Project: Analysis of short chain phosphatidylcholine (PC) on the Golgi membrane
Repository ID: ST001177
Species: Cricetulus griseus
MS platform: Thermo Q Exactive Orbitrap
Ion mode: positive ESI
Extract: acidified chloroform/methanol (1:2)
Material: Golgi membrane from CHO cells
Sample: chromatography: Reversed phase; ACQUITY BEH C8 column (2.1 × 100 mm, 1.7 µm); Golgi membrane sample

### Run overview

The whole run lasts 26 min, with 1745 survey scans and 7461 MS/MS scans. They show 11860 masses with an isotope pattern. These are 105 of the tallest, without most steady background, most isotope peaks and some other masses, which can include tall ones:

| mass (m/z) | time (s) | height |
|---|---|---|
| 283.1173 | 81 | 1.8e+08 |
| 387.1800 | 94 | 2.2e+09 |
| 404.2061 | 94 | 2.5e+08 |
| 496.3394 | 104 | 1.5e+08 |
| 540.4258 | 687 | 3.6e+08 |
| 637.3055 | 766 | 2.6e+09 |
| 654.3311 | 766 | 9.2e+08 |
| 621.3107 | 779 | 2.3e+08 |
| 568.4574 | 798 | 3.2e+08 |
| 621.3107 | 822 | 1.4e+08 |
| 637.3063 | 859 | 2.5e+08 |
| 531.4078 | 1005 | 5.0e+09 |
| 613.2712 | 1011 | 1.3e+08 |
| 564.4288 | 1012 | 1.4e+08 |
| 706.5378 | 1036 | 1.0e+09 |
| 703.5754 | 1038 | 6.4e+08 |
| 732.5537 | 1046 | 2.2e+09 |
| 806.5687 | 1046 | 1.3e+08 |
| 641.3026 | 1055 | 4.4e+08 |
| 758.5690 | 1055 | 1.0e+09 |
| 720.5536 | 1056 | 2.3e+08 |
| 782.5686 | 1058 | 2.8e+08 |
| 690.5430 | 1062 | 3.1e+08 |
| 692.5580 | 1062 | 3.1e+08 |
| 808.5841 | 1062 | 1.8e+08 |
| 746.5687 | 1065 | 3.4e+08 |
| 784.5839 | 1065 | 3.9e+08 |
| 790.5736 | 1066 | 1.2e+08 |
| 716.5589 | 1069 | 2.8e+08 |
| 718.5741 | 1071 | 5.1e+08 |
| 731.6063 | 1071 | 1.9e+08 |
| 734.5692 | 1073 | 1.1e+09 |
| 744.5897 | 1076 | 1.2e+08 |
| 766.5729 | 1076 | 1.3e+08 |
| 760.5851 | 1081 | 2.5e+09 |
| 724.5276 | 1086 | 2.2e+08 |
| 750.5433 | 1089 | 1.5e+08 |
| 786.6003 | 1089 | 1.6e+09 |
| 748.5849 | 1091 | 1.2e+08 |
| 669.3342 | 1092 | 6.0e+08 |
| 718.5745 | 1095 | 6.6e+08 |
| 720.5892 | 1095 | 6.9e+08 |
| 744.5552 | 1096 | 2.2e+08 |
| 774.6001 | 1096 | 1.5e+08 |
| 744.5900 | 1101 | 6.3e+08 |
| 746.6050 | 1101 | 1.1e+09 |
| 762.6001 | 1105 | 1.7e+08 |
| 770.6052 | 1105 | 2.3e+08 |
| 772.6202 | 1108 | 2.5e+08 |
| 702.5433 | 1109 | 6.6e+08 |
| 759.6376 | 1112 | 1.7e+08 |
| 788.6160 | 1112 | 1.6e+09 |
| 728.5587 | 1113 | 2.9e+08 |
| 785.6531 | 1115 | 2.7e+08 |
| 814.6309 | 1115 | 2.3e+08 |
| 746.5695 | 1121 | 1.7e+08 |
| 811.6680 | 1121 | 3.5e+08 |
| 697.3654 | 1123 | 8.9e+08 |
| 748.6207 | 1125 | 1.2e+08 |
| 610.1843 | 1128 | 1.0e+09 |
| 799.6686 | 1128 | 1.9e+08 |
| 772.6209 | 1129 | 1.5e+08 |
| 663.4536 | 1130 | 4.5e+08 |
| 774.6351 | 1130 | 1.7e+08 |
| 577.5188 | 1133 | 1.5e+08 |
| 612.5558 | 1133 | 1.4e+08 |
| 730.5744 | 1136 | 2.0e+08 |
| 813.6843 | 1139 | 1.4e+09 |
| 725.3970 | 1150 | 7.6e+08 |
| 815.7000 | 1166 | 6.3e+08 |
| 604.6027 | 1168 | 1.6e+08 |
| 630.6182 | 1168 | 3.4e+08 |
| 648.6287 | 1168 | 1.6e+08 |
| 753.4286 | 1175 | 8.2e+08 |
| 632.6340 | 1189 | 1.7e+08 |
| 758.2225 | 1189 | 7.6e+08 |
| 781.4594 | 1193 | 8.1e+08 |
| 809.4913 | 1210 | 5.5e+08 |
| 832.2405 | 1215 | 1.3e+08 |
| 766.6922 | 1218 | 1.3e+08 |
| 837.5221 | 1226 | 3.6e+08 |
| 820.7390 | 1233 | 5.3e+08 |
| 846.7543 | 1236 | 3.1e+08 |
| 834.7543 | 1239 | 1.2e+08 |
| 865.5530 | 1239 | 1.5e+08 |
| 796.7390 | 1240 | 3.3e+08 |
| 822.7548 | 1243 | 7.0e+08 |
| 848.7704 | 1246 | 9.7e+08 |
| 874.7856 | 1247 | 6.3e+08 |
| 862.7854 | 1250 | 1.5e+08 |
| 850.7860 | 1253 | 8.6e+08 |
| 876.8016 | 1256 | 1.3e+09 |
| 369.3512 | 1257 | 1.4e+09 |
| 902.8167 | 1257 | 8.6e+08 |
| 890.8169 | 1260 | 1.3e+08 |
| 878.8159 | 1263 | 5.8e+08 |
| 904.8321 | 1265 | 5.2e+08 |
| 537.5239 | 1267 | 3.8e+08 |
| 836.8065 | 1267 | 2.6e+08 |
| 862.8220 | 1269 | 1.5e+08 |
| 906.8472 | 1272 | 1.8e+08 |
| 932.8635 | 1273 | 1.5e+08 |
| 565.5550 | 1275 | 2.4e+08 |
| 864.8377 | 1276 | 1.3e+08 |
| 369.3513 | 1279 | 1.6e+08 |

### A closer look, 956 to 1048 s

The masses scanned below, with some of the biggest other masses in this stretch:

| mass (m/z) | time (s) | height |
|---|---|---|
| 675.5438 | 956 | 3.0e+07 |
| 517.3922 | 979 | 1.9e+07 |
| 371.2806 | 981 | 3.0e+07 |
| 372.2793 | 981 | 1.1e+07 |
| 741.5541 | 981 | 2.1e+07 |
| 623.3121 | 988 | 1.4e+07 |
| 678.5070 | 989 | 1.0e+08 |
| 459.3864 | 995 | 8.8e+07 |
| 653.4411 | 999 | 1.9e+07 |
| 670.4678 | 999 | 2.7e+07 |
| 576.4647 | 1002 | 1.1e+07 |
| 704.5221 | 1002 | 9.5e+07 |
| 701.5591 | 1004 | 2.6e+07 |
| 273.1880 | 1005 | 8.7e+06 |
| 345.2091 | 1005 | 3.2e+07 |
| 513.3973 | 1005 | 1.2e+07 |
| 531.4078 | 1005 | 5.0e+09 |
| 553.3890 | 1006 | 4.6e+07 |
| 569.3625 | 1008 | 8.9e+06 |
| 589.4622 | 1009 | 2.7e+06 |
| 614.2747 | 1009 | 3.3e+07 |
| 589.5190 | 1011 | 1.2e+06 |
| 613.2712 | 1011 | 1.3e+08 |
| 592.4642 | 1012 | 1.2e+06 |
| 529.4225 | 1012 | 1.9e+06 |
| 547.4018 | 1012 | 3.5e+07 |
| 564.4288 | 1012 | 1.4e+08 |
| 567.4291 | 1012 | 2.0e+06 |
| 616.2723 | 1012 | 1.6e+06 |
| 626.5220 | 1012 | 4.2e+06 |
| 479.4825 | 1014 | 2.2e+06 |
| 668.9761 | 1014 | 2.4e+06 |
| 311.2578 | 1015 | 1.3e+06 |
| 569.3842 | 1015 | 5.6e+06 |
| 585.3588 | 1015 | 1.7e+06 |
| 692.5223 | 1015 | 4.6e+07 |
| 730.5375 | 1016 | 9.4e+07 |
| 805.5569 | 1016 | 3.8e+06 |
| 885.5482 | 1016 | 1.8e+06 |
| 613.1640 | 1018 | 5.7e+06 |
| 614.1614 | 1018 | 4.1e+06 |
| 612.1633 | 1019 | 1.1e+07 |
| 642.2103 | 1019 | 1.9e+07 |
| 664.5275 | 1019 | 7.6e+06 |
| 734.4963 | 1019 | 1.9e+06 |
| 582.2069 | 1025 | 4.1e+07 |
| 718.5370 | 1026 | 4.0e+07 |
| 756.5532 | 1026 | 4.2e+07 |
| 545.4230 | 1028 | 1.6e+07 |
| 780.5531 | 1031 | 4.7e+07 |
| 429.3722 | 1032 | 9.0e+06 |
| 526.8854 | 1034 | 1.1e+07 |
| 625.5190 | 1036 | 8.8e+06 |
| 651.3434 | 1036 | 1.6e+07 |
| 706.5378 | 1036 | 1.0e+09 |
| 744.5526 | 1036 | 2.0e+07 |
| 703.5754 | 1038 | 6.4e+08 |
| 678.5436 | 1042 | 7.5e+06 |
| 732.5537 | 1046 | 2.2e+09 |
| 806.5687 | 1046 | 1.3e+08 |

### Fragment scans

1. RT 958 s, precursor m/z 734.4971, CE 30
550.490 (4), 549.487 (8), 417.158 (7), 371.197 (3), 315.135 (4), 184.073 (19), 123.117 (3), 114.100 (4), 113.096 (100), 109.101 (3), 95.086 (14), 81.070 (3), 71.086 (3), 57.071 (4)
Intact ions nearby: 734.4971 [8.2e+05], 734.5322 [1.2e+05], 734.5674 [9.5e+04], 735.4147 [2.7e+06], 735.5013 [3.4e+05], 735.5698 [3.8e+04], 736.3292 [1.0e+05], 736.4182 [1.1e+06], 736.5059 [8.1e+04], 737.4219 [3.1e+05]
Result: Likely the lipid PS 32:1 (C38H72NO10P, [M+H]+). (p = 0.89).
Peak assignments: 57.071 C4H9+; 95.086 C7H11+; 113.096 C7H13O+; 184.073 C5H15NO4P+; 549.487 C35H65O4+ (loss of C3H8NO6P)

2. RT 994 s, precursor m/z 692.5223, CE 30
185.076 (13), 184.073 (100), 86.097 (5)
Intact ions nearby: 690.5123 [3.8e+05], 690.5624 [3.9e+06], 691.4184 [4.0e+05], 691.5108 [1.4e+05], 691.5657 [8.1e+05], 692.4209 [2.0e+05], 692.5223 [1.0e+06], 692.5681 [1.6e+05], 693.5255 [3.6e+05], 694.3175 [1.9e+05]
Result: Lipid: PC 29:0 (C37H74NO8P, [M+H]+).
Peak assignments: 86.097 C5H12N+; 184.073 C5H15NO4P+

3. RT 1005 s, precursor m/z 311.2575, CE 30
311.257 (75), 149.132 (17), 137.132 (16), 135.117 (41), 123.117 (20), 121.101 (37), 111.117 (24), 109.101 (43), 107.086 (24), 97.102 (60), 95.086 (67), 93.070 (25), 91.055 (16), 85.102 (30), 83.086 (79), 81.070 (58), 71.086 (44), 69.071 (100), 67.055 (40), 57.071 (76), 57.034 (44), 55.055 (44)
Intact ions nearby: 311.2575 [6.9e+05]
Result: C19H35O3+; most likely C19H36O4 as [M+H-H2O]+. No structure assigned. (p = 0.89). Class: Glycerolipids.
Peak assignments: 55.055 C4H7+; 57.034 C3H5O+; 57.071 C4H9+; 67.055 C5H7+; 69.071 C5H9+; 71.086 C5H11+; 81.070 C6H9+; 83.086 C6H11+; 85.102 C6H13+; 91.055 C7H7+; 93.070 C7H9+; 95.086 C7H11+; 97.102 C7H13+; 107.086 C8H11+; 109.101 C8H13+; 111.117 C8H15+; 121.101 C9H13+ (loss of C10H22O3); 135.117 C10H15+ (loss of C9H20O3); 137.132 C10H17+ (loss of C9H18O3); 149.132 C11H17+ (loss of C8H18O3); 311.257 C19H35O3+ (precursor)

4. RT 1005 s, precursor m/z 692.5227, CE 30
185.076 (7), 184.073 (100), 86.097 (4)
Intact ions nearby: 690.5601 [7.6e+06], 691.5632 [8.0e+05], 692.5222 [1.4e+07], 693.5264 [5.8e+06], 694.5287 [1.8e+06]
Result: PC 29:0, C37H74NO8P, [M+H]+; phosphatidylcholine by its class-specific fragments.
Peak assignments: 86.097 C5H12N+; 184.073 C5H15NO4P+

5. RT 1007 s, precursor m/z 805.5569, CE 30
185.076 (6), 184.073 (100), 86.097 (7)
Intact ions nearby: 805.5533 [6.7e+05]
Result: Lipid PC 38:7 (C46H78NO8P, [M+H]+); chains and positions are not fixed. What was isolated is the M+1 isotope of that ion. (p = 0.92)

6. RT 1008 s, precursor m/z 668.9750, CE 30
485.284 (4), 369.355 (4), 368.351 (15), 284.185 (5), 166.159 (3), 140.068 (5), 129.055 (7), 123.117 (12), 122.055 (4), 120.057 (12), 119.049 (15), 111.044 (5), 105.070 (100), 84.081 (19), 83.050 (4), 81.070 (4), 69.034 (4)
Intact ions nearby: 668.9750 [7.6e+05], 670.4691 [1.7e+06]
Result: By mass alone: 129.055 C6H9O3+, 111.044 C6H7O2+, 105.070 C8H9+, 84.081 C5H10N+. Possible markers: 84.081 (lysine or pipecolate immonium).

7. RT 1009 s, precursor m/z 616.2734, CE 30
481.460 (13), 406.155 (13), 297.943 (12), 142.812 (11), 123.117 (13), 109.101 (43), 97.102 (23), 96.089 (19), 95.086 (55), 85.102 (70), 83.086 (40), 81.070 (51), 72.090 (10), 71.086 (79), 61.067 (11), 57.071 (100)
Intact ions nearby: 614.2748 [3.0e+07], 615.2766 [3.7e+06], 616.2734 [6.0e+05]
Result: Tentatively CCCCCCCCCCCCCC(=O)OCC(COP(=O)(O)OCCN)OC(=O)c1ccc([N+](=O)[O-])cc1N=[N+]=[N-] or a related isomer (C26H42N5O10P, [M+H]+). (p = 0.66).
Peak assignments: 57.071 C4H9+; 71.086 C5H11+; 81.070 C6H9+; 83.086 C6H11+; 85.102 C6H13+; 95.086 C7H11+; 97.102 C7H13+; 109.101 C8H13+; 406.155 C21H27O6P+•

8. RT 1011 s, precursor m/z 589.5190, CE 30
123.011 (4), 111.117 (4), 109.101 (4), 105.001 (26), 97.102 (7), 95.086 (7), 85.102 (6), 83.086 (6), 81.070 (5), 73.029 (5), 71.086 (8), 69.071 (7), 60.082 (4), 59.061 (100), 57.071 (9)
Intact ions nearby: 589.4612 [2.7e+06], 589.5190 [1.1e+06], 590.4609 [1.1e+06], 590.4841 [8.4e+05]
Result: Best ion formula, uncertain: C38H69O4+. This spectrum alone may not be enough to confirm it. Much of the strong signal is not assigned to this ion. The spectrum may be mixed.

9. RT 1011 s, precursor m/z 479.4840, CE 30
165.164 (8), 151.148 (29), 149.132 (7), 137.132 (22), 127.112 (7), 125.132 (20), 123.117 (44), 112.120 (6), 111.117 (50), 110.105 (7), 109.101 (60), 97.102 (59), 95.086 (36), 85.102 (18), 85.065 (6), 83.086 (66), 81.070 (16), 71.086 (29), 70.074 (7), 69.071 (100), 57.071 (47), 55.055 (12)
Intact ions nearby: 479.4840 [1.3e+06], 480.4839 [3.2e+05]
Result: A weak lead: FA 32:1, C32H62O2, [M+H]+. (p = 0.66).
Peak assignments: 55.055 C4H7+; 57.071 C4H9+; 69.071 C5H9+; 71.086 C5H11+; 81.070 C6H9+; 83.086 C6H11+; 85.065 C5H9O+; 85.102 C6H13+; 95.086 C7H11+; 97.102 C7H13+; 109.101 C8H13+; 111.117 C8H15+; 125.132 C9H17+; 127.112 C8H15O+; 137.132 C10H17+; 149.132 C11H17+; 151.148 C11H19+; 165.164 C12H21+

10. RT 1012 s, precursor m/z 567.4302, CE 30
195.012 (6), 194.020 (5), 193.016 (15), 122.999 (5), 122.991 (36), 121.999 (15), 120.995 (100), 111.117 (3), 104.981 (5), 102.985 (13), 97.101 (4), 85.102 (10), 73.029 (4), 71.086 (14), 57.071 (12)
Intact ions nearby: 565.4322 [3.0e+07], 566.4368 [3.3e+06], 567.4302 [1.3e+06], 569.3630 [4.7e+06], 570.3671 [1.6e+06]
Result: By mass alone: 85.102 C6H13+, 71.086 C5H11+.

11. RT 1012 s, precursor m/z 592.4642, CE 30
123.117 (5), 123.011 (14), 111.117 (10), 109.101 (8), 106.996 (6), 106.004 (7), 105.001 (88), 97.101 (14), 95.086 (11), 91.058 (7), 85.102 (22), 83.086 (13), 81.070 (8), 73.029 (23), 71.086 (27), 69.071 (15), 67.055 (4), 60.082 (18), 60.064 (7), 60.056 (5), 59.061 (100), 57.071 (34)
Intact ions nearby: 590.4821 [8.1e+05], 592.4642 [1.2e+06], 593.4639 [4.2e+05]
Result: By mass alone: 111.117 C8H15+, 109.101 C8H13+, 97.101 C7H13+, 95.086 C7H11+, 85.102 C6H13+, 83.086 C6H11+, 81.070 C6H9+, 73.029 C3H5O2+, 71.086 C5H11+, 69.071 C5H9+.

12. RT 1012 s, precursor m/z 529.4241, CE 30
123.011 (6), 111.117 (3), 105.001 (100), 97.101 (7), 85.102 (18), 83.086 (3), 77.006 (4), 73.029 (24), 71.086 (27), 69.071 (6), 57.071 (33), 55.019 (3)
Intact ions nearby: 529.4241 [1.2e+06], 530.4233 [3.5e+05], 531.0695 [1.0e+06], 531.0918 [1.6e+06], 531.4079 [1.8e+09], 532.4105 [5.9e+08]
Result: By mass alone: 97.101 C7H13+, 85.102 C6H13+, 73.029 C3H5O2+, 71.086 C5H11+, 69.071 C5H9+.

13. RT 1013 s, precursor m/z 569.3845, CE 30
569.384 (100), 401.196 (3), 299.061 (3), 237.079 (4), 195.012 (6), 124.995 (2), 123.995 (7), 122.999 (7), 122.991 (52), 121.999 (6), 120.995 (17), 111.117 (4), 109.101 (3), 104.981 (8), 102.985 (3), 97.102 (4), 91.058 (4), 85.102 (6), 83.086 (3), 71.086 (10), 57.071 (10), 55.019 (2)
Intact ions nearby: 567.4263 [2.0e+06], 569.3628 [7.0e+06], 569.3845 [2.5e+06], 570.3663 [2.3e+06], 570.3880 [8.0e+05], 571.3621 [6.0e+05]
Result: By mass alone: 111.117 C8H15+, 109.101 C8H13+, 97.102 C7H13+, 85.102 C6H13+, 83.086 C6H11+, 71.086 C5H11+. The spectrum may be mixed.

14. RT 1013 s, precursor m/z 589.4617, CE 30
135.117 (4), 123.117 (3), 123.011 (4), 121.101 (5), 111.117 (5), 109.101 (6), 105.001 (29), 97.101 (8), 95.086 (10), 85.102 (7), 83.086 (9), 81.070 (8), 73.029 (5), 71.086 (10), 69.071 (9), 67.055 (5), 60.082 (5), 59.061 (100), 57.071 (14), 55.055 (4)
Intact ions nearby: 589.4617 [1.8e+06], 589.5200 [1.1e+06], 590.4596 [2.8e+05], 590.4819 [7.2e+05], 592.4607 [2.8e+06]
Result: By mass alone: 109.101 C8H13+, 97.101 C7H13+, 95.086 C7H11+, 85.102 C6H13+, 83.086 C6H11+, 81.070 C6H9+, 73.029 C3H5O2+, 71.086 C5H11+, 69.071 C5H9+.

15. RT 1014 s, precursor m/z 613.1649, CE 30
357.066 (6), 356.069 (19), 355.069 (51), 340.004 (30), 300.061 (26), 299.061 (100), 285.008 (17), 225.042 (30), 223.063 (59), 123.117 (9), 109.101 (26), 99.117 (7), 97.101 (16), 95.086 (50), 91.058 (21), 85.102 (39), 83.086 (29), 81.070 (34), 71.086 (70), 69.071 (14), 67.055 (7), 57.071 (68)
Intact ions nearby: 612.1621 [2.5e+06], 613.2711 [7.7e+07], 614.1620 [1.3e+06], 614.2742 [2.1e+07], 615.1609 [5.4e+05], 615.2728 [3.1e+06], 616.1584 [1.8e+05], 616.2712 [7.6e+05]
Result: Likely siloxane background ion. (p = 0.95) The spectrum may be mixed.

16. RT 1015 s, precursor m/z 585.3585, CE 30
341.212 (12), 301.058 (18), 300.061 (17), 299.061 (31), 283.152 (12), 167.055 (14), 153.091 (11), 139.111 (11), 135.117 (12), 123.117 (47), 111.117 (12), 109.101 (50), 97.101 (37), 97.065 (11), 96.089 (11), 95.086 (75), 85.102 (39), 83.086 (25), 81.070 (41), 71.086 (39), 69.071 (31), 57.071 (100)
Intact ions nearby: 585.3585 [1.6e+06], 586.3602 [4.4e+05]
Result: C30H58KO6S+; most likely C30H58O6S as [M+K]+. No structure assigned. Another ion of the same compound would help confirm this. (p = 0.81).
Peak assignments: 57.071 C4H9+; 69.071 C5H9+; 71.086 C5H11+; 81.070 C6H9+; 83.086 C6H11+; 85.102 C6H13+; 95.086 C7H11+; 97.065 C6H9O+; 97.101 C7H13+; 109.101 C8H13+; 111.117 C8H15+; 135.117 C10H15+; 139.111 C9H15O+; 153.091 C9H13O2+; 167.055 C5H11O6+; 283.152 C19H23S+

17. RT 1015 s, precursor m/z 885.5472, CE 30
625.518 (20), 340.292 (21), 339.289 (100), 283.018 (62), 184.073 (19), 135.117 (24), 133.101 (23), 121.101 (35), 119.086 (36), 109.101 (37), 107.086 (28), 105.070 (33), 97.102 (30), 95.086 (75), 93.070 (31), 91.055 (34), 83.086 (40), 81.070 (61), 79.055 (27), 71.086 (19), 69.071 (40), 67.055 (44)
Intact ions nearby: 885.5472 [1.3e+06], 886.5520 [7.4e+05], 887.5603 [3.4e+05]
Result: Composition C47H82O13P+; not identified further. (p = 0.99). Class: Glycerophospholipids.
Peak assignments: 67.055 C5H7+; 69.071 C5H9+; 71.086 C5H11+; 79.055 C6H7+; 81.070 C6H9+; 83.086 C6H11+; 91.055 C7H7+; 93.070 C7H9+; 95.086 C7H11+; 97.102 C7H13+; 105.070 C8H9+; 107.086 C8H11+; 109.101 C8H13+; 119.086 C9H11+; 121.101 C9H13+; 133.101 C10H13+; 135.117 C10H15+

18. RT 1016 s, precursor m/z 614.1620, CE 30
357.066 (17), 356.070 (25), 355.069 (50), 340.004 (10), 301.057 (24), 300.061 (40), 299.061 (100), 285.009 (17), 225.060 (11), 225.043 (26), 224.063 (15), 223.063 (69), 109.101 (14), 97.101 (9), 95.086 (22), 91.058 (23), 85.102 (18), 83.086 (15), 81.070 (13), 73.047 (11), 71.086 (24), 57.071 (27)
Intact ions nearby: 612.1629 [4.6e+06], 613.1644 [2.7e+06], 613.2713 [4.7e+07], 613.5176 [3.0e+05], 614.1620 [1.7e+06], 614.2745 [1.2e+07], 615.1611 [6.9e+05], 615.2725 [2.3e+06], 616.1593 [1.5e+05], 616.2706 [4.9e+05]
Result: Likely siloxane background ion. (p = 0.95) The spectrum may be mixed.

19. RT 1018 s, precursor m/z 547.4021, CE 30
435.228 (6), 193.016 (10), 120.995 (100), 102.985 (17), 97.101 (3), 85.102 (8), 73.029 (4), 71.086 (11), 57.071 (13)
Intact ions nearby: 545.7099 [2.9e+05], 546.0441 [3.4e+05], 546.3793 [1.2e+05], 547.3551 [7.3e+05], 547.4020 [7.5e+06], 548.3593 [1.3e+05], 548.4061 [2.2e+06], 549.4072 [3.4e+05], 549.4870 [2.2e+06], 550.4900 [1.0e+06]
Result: C30H59O6S+; most likely C30H58O6S as [M+H]+. No structure assigned. (p = 0.84).
Peak assignments: 57.071 C4H9+; 71.086 C5H11+; 85.102 C6H13+; 102.985 C3H3O2S+; 120.995 C3H5O3S+; 193.016 C6H9O5S+
Possible structures for C30H58O6S [M+H]+ (probability): Propanoic acid, 3,3'-sulfonylbis-, didodecyl ester, CCCCCCCCCCCCOC(=O)CCS(=O)(=O)CCC(=O)OCCCCCCCCCCCC, p=0.40; none of these, p=0.60

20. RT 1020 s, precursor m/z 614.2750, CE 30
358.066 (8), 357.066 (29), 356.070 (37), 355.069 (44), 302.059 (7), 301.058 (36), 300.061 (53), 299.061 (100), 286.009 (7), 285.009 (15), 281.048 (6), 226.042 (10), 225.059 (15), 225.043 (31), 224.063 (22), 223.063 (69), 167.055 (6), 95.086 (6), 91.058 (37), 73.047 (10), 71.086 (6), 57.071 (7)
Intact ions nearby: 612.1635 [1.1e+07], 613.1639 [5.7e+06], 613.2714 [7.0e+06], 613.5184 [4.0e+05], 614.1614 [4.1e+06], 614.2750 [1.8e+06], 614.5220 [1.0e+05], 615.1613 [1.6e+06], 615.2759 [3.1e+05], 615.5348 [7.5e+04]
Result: By mass alone: 95.086 C7H11+, 71.086 C5H11+. The spectrum may be mixed.

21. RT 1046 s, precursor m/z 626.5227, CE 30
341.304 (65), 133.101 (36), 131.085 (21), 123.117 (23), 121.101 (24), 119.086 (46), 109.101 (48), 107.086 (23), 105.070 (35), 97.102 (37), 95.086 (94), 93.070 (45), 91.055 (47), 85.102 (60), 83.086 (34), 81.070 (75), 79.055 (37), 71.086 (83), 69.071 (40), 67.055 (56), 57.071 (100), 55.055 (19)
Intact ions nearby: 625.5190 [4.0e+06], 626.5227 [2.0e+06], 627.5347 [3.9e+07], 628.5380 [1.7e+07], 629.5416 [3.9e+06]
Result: Best ion formula, uncertain: C41H69O4+.

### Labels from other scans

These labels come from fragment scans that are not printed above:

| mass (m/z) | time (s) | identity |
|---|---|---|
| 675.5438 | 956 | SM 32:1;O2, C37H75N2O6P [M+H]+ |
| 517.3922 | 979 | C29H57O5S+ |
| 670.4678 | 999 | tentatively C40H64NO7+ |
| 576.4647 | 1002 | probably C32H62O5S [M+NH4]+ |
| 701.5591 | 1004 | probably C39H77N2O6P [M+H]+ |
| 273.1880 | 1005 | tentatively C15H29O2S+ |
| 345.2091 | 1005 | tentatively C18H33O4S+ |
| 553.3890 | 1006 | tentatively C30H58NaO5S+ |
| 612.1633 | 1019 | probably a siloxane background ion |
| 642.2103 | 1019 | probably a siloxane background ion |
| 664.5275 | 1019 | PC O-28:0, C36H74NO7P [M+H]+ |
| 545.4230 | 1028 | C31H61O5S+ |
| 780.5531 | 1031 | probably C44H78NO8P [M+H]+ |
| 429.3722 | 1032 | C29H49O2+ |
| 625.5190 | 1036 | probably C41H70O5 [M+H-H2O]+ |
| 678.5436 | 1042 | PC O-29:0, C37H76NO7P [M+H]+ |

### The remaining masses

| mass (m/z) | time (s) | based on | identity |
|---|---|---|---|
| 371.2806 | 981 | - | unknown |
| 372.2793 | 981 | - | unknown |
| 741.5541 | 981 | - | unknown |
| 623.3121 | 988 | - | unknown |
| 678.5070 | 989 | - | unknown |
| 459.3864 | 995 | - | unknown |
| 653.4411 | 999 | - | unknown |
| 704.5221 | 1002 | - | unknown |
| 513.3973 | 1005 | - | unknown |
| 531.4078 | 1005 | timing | probably [M+H]+ of the molecule that gives 553.3890 (tentatively C30H58O5S) |
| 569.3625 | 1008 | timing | probably [M+K]+ of the molecule that gives 553.3890 (tentatively C30H58O5S) |
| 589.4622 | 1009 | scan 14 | unknown |
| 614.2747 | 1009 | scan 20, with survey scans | probably an isotope peak of 613.2712 |
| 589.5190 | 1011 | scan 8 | tentatively C38H69O4+ (the spectrum may be mixed) |
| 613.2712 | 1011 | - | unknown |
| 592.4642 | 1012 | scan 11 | unknown |
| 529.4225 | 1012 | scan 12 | unknown |
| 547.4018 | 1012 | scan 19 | probably C30H58O6S [M+H]+ |
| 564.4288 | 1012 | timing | probably [M+NH4]+ of the molecule that gives 547.4018 (C30H58O6S) |
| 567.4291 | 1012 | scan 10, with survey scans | probably an isotope peak of 564.4288 |
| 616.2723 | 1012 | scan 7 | tentatively CCCCCCCCCCCCCC(=O)OCC(COP(=O)(O)OCCN)OC(=O)c1ccc([N+](=O)[O-])cc1N=[N+]=[N-] or an isomer, C26H42N5O10P [M+H]+ |
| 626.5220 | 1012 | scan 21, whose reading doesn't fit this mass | unknown |
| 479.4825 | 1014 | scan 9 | tentatively FA 32:1, C32H62O2 [M+H]+ |
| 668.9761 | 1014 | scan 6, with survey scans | probably an isotope peak of 668.4744 |
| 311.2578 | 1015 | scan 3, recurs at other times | probably C19H36O4 [M+H-H2O]+ (perhaps background, or a peak's tail) |
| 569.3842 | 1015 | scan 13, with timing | probably [M+Na]+ of the molecule that gives 585.3588 (C30H58O6S) |
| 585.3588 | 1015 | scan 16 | probably C30H58O6S [M+K]+ |
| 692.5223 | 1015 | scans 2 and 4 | PC 29:0, C37H74NO8P [M+H]+ |
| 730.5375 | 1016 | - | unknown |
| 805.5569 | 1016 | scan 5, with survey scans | probably an isotope peak of 804.5532 |
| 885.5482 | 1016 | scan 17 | C47H82O13P+ |
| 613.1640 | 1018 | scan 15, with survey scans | probably an isotope peak of 612.1633 |
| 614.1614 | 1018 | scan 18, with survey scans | probably an isotope peak of 612.1633 |
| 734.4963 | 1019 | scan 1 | likely PS 32:1, C38H72NO10P [M+H]+ |
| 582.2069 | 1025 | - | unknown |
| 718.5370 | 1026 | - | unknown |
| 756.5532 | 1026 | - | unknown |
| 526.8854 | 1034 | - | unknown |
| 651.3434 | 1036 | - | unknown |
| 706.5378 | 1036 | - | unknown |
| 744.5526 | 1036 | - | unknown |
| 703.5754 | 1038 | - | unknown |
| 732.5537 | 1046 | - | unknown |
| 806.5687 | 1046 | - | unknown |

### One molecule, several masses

- At 1006 s, 3 masses probably come from one molecule, C30H58O5S: 553.3890 [M+Na]+, 531.4078 [M+H]+ and 569.3625 [M+K]+.
- At 1012 s, 2 masses probably come from one molecule, C30H58O6S: 547.4018 [M+H]+ and 564.4288 [M+NH4]+.
- At 1015 s, 2 masses probably come from one molecule, C30H58O6S: 585.3588 [M+K]+ and 569.3842 [M+Na]+.